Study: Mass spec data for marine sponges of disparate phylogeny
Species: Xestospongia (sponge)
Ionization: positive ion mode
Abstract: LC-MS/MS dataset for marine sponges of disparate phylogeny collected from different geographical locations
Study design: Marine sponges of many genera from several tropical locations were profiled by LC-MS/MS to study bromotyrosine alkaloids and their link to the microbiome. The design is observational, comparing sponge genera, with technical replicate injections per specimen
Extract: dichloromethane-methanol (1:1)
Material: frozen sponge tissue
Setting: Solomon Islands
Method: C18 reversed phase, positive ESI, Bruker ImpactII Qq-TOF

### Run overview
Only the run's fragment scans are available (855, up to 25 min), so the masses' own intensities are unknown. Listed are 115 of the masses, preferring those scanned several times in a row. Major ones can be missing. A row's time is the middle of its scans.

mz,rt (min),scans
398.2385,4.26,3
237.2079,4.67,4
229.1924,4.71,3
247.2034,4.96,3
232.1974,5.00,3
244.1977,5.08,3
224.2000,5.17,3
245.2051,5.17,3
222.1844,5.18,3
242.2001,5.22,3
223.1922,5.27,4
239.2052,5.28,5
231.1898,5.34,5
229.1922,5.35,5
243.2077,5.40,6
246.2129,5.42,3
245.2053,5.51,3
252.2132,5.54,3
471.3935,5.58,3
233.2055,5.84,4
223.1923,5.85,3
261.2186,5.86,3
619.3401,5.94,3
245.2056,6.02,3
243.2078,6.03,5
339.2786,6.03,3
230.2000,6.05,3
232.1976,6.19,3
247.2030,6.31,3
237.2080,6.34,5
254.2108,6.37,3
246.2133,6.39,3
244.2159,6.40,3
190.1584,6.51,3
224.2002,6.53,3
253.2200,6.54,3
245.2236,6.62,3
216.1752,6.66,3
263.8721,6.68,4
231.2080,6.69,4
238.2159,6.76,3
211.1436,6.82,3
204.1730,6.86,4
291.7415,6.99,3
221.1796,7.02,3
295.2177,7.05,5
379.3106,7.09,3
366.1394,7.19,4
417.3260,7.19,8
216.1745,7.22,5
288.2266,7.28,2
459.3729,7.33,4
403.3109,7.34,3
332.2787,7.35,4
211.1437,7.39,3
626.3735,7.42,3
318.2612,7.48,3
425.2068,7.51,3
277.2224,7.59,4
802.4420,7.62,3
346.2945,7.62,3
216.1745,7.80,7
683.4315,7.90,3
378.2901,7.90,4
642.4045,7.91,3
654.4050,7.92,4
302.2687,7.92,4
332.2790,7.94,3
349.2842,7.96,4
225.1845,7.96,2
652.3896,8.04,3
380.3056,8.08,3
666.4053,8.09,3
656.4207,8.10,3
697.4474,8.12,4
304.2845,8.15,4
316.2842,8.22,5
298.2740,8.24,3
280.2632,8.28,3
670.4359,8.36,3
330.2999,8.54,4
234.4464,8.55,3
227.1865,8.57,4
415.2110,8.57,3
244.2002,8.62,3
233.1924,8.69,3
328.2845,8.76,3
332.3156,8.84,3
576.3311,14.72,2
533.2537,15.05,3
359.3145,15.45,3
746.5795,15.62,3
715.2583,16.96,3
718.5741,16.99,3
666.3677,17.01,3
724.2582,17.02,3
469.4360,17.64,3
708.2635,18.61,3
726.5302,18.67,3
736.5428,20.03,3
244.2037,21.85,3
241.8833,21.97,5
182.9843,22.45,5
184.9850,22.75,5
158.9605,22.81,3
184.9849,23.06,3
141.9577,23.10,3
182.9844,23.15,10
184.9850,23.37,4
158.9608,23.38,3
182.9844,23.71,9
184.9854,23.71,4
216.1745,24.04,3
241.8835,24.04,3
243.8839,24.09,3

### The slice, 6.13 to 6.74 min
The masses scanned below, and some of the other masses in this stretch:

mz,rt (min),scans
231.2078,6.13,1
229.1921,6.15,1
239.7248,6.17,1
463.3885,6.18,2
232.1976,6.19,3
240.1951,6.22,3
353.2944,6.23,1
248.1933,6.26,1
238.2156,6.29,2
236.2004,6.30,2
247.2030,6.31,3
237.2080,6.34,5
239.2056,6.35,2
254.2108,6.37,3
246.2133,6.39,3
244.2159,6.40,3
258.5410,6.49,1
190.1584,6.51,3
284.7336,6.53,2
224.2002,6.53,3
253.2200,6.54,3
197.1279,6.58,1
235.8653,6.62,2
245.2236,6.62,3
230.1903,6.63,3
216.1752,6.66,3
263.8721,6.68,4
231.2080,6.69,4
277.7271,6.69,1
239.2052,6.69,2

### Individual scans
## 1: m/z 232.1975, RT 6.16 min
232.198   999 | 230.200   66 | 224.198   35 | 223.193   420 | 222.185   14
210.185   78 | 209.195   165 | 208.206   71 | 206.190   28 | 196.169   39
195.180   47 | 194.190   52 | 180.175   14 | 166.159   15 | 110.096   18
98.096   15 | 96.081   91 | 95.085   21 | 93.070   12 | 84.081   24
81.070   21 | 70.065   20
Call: No annotation.

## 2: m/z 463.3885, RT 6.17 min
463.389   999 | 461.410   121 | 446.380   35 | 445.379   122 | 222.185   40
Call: Likely formula C28H50N2O3 ([M+H]+, ion C28H51N2O3+). (p = 0.71). Likely class: Piperidines.
Peaks: 222.185 C14H24NO+; 445.379 C28H49N2O2+ loss of H2O; 463.389 C28H51N2O3+ precursor
Structure candidates for C28H50N2O3 [M+H]+, most likely first: xestospongin B, OC12CCCCCCC3CCN4CCCC(CCCCCCC5CCN(CCC1)C2O5)C4O3 (0.49); hydroxyxestospongin A, OC1CC2CCCCCCC3CCN4CCCC(CCCCCCC5CCN(C1)C2O5)C4O3 (0.04); other (0.47)

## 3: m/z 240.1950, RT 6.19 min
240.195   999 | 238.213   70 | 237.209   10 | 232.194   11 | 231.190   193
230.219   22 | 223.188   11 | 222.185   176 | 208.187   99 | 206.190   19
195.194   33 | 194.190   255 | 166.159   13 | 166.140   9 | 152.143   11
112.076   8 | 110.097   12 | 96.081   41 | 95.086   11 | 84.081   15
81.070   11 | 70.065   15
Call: Best ion formula, uncertain: C14H26NO2+. (p = 0.66).
Peaks: 70.065 C4H8N+; 81.070 C6H9+; 84.081 C5H10N+; 95.086 C7H11+; 96.081 C6H10N+; 110.097 C7H12N+; 152.143 C10H18N+ loss of C4H8O2; 166.159 C11H20N+ loss of C3H6O2; 194.190 C13H24N+ loss of CH2O2; 222.185 C14H24NO+ loss of H2O; 240.195 C14H26NO2+ precursor

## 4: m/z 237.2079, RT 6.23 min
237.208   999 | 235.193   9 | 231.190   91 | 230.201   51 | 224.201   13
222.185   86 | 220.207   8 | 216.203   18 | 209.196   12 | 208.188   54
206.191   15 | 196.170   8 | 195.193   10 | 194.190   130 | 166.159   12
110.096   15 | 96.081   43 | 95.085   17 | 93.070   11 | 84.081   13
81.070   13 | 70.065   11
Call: By mass alone: 166.159 C11H20N+, 110.096 C7H12N+, 96.081 C6H10N+, 84.081 C5H10N+, 70.065 C4H8N+.

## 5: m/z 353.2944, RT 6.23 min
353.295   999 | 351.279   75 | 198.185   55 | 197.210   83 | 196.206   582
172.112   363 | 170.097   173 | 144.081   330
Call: The ion is C24H37N2+. (p = 0.95).
Peaks: 170.097 C12H12N+; 172.112 C12H14N+; 196.206 C13H26N+; 353.295 C24H37N2+ precursor

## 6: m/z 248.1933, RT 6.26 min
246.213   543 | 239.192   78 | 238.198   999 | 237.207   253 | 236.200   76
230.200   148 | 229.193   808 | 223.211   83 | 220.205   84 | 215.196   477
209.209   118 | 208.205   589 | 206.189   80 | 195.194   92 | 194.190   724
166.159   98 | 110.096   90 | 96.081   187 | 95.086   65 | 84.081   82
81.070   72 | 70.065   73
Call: Not annotated.

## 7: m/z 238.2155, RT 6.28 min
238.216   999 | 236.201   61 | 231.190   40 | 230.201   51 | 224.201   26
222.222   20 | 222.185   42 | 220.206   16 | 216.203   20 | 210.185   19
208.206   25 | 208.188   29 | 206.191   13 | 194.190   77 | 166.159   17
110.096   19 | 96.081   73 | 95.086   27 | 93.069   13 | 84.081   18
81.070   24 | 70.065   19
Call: Likely formula C15H27NO ([M+H]+, ion C15H28NO+). (p = 0.75).
Peaks: 70.065 C4H8N+; 81.070 C6H9+; 84.081 C5H10N+; 93.069 C7H9+; 95.086 C7H11+; 96.081 C6H10N+; 110.096 C7H12N+; 166.159 C11H20N+ loss of C4H8O; 194.190 C13H24N+ loss of C2H4O; 206.191 C14H24N+ loss of CH4O; 208.206 C14H26N+ loss of CH2O; 210.185 C13H24NO+ loss of C2H4; 220.206 C15H26N+ loss of H2O; 222.185 C14H24NO+ loss of CH4; 224.201 C14H26NO+ loss of CH2; 238.216 C15H28NO+ precursor

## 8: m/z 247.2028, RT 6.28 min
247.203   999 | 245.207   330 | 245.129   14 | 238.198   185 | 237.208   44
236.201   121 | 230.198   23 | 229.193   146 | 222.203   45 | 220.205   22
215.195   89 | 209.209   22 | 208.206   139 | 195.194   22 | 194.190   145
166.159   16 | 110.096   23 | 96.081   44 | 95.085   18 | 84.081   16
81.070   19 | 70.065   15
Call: Mass differences fit H2O to 229.193. By mass alone: 81.070 C6H9+.

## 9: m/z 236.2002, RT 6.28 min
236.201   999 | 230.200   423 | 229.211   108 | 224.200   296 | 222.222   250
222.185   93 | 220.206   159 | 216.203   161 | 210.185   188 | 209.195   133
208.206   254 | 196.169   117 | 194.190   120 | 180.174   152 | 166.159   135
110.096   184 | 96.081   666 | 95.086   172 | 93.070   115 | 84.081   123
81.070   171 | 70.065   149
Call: The ion is C15H26NO+. This ion alone may not settle the call. (p = 0.94).
Peaks: 70.065 C4H8N+; 81.070 C6H9+; 84.081 C5H10N+; 93.070 C7H9+; 95.086 C7H11+; 96.081 C6H10N+; 110.096 C7H12N+; 166.159 C11H20N+ loss of C4H6O; 180.174 C12H22N+ loss of C3H4O; 194.190 C13H24N+ loss of C2H2O; 196.169 C12H22NO+ loss of C3H4; 208.206 C14H26N+ loss of CO; 210.185 C13H24NO+ loss of C2H2; 222.185 C14H24NO+ loss of CH2; 236.201 C15H26NO+ precursor

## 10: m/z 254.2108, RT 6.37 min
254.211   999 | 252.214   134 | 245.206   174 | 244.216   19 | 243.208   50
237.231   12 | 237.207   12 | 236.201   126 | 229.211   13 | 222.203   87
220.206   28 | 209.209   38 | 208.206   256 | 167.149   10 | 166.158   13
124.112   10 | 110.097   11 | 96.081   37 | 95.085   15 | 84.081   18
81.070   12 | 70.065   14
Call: The ion is C15H28NO2+.

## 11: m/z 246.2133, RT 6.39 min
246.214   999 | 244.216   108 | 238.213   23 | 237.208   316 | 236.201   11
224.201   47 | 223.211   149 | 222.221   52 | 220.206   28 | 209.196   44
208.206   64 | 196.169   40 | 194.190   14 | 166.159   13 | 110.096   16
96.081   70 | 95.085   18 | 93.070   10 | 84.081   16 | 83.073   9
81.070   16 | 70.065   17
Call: Unassigned.

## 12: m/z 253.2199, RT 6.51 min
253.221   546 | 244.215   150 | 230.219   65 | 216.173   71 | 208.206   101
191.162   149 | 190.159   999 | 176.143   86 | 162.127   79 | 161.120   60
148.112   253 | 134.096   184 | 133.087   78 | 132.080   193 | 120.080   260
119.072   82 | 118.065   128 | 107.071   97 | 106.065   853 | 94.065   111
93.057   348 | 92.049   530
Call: Unknown.

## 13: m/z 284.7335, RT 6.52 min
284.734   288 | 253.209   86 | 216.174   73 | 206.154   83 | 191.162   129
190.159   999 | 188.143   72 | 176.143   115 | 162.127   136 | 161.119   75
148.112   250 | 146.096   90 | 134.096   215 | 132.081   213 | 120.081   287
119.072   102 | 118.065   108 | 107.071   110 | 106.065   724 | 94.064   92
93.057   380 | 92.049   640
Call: No annotation.

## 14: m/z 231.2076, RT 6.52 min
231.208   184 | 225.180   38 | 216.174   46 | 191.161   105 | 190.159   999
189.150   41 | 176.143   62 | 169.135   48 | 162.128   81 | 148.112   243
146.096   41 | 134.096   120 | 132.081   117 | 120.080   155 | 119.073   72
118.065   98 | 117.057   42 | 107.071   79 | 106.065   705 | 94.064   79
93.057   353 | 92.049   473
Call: Unassigned.

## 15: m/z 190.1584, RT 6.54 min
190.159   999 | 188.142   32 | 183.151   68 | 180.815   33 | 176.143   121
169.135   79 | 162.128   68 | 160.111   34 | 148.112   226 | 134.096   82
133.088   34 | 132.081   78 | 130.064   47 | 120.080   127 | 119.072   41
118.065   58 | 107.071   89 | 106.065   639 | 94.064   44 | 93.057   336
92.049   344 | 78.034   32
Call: Likely formula C13H19N ([M+H]+, ion C13H20N+). (p = 0.73). Likely class: Pyridines and derivatives.
Peaks: 78.034 C5H4N+; 92.049 C6H6N+ loss of C7H14; 94.064 C6H8N+ loss of C7H12; 106.065 C7H8N+ loss of C6H12; 118.065 C8H8N+ loss of C5H12
Structure candidates for C13H19N [M+H]+, most likely first: 3-oct-7-enylpyridine, C=CCCCCCCc1cccnc1 (0.17); 2-oct-7-enylpyridine, C=CCCCCCCc1ccccn1 (0.07); 3-(5-cyclopropylpentyl)pyridine, c1cncc(CCCCCC2CC2)c1 (0.03); other (0.73)

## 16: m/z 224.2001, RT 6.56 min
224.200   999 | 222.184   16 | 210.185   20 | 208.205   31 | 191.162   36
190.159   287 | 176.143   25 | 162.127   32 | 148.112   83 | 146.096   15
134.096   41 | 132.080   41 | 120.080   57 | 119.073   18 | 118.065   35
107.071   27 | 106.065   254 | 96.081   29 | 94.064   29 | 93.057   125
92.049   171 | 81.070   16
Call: Ion C14H26NO+; neutral C14H25NO, RDBE 3; structure open.
Peaks: 81.070 C6H9+; 92.049 C6H6N+; 94.064 C6H8N+; 96.081 C6H10N+; 106.065 C7H8N+; 210.185 C13H24NO+ loss of CH2; 224.200 C14H26NO+ precursor

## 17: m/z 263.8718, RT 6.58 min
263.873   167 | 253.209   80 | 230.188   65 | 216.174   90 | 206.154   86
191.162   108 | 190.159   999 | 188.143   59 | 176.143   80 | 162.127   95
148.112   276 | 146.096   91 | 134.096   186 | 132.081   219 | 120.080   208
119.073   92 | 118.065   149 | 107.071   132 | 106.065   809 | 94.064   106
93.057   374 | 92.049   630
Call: Unassigned.

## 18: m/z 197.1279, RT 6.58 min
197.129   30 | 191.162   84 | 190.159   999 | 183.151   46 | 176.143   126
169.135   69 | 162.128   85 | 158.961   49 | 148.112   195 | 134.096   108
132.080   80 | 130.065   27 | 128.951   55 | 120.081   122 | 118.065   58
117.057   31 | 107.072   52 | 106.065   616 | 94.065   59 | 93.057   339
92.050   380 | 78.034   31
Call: Best ion formula, uncertain: C10H17N2O2+. (p = 0.57).
Peaks: 92.050 C6H6N+; 94.065 C6H8N+; 106.065 C7H8N+ loss of C3H9NO2; 118.065 C8H8N+; 197.129 C10H17N2O2+ precursor

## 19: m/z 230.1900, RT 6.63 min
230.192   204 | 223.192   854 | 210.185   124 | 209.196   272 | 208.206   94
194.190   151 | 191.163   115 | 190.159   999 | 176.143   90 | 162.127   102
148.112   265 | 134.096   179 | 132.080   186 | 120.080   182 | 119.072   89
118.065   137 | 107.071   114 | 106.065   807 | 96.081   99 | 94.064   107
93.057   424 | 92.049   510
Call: The ion is C16H24N+. (p = 0.97).
Peaks: 92.049 C6H6N+; 94.064 C6H8N+; 96.081 C6H10N+; 106.065 C7H8N+; 118.065 C8H8N+

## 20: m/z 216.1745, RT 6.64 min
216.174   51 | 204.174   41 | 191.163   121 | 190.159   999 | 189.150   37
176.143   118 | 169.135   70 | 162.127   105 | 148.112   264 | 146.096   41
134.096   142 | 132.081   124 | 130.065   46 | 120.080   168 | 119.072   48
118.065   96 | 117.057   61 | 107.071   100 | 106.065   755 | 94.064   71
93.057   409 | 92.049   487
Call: The ion is C15H22N+. (p = 0.98).
Peaks: 92.049 C6H6N+; 94.064 C6H8N+; 106.065 C7H8N+; 118.065 C8H8N+ loss of C7H14; 130.065 C9H8N+ loss of C6H14

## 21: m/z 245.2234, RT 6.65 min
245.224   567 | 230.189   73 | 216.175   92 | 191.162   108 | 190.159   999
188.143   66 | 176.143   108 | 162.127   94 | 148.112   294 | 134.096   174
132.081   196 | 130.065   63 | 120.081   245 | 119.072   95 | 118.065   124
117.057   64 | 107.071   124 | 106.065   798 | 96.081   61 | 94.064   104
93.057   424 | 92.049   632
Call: Unknown.

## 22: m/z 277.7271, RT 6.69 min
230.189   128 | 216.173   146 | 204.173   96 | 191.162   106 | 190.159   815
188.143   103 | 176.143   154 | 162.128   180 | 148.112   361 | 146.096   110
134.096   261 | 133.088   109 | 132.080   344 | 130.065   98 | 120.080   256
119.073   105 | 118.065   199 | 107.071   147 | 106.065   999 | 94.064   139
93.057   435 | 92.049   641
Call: No confident match or formula.

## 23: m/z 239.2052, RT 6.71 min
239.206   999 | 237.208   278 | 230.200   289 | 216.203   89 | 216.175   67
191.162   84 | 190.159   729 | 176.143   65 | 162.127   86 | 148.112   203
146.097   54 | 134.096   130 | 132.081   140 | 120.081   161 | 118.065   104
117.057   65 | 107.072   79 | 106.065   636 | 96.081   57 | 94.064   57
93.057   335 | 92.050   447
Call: No annotation.

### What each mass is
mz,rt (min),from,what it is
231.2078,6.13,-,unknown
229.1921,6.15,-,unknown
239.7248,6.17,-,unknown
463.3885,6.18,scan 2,probably C28H50N2O3 [M+H]+
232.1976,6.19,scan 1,unknown
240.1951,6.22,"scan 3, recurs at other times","tentatively C14H26NO2+ (perhaps background, or a peak's tail)"
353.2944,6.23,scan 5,C24H37N2+
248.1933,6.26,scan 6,unknown
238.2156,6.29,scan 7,probably C15H27NO [M+H]+
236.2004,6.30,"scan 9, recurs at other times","probably C15H26NO+ (perhaps background, or a peak's tail)"
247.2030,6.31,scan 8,unknown
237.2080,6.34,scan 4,unknown
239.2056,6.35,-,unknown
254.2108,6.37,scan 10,probably C15H28NO2+
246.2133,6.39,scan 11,unknown
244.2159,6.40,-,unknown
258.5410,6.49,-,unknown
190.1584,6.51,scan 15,probably C13H19N [M+H]+
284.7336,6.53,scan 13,unknown
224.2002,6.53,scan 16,C14H26NO+
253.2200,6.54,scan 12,unknown
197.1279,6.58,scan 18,tentatively C10H17N2O2+
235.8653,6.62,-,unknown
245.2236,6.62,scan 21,unknown
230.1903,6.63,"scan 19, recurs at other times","C16H24N+ (perhaps background, or a peak's tail)"
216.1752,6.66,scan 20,C15H22N+
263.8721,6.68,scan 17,unknown
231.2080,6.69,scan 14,unknown
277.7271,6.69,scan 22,unknown
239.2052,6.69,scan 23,unknown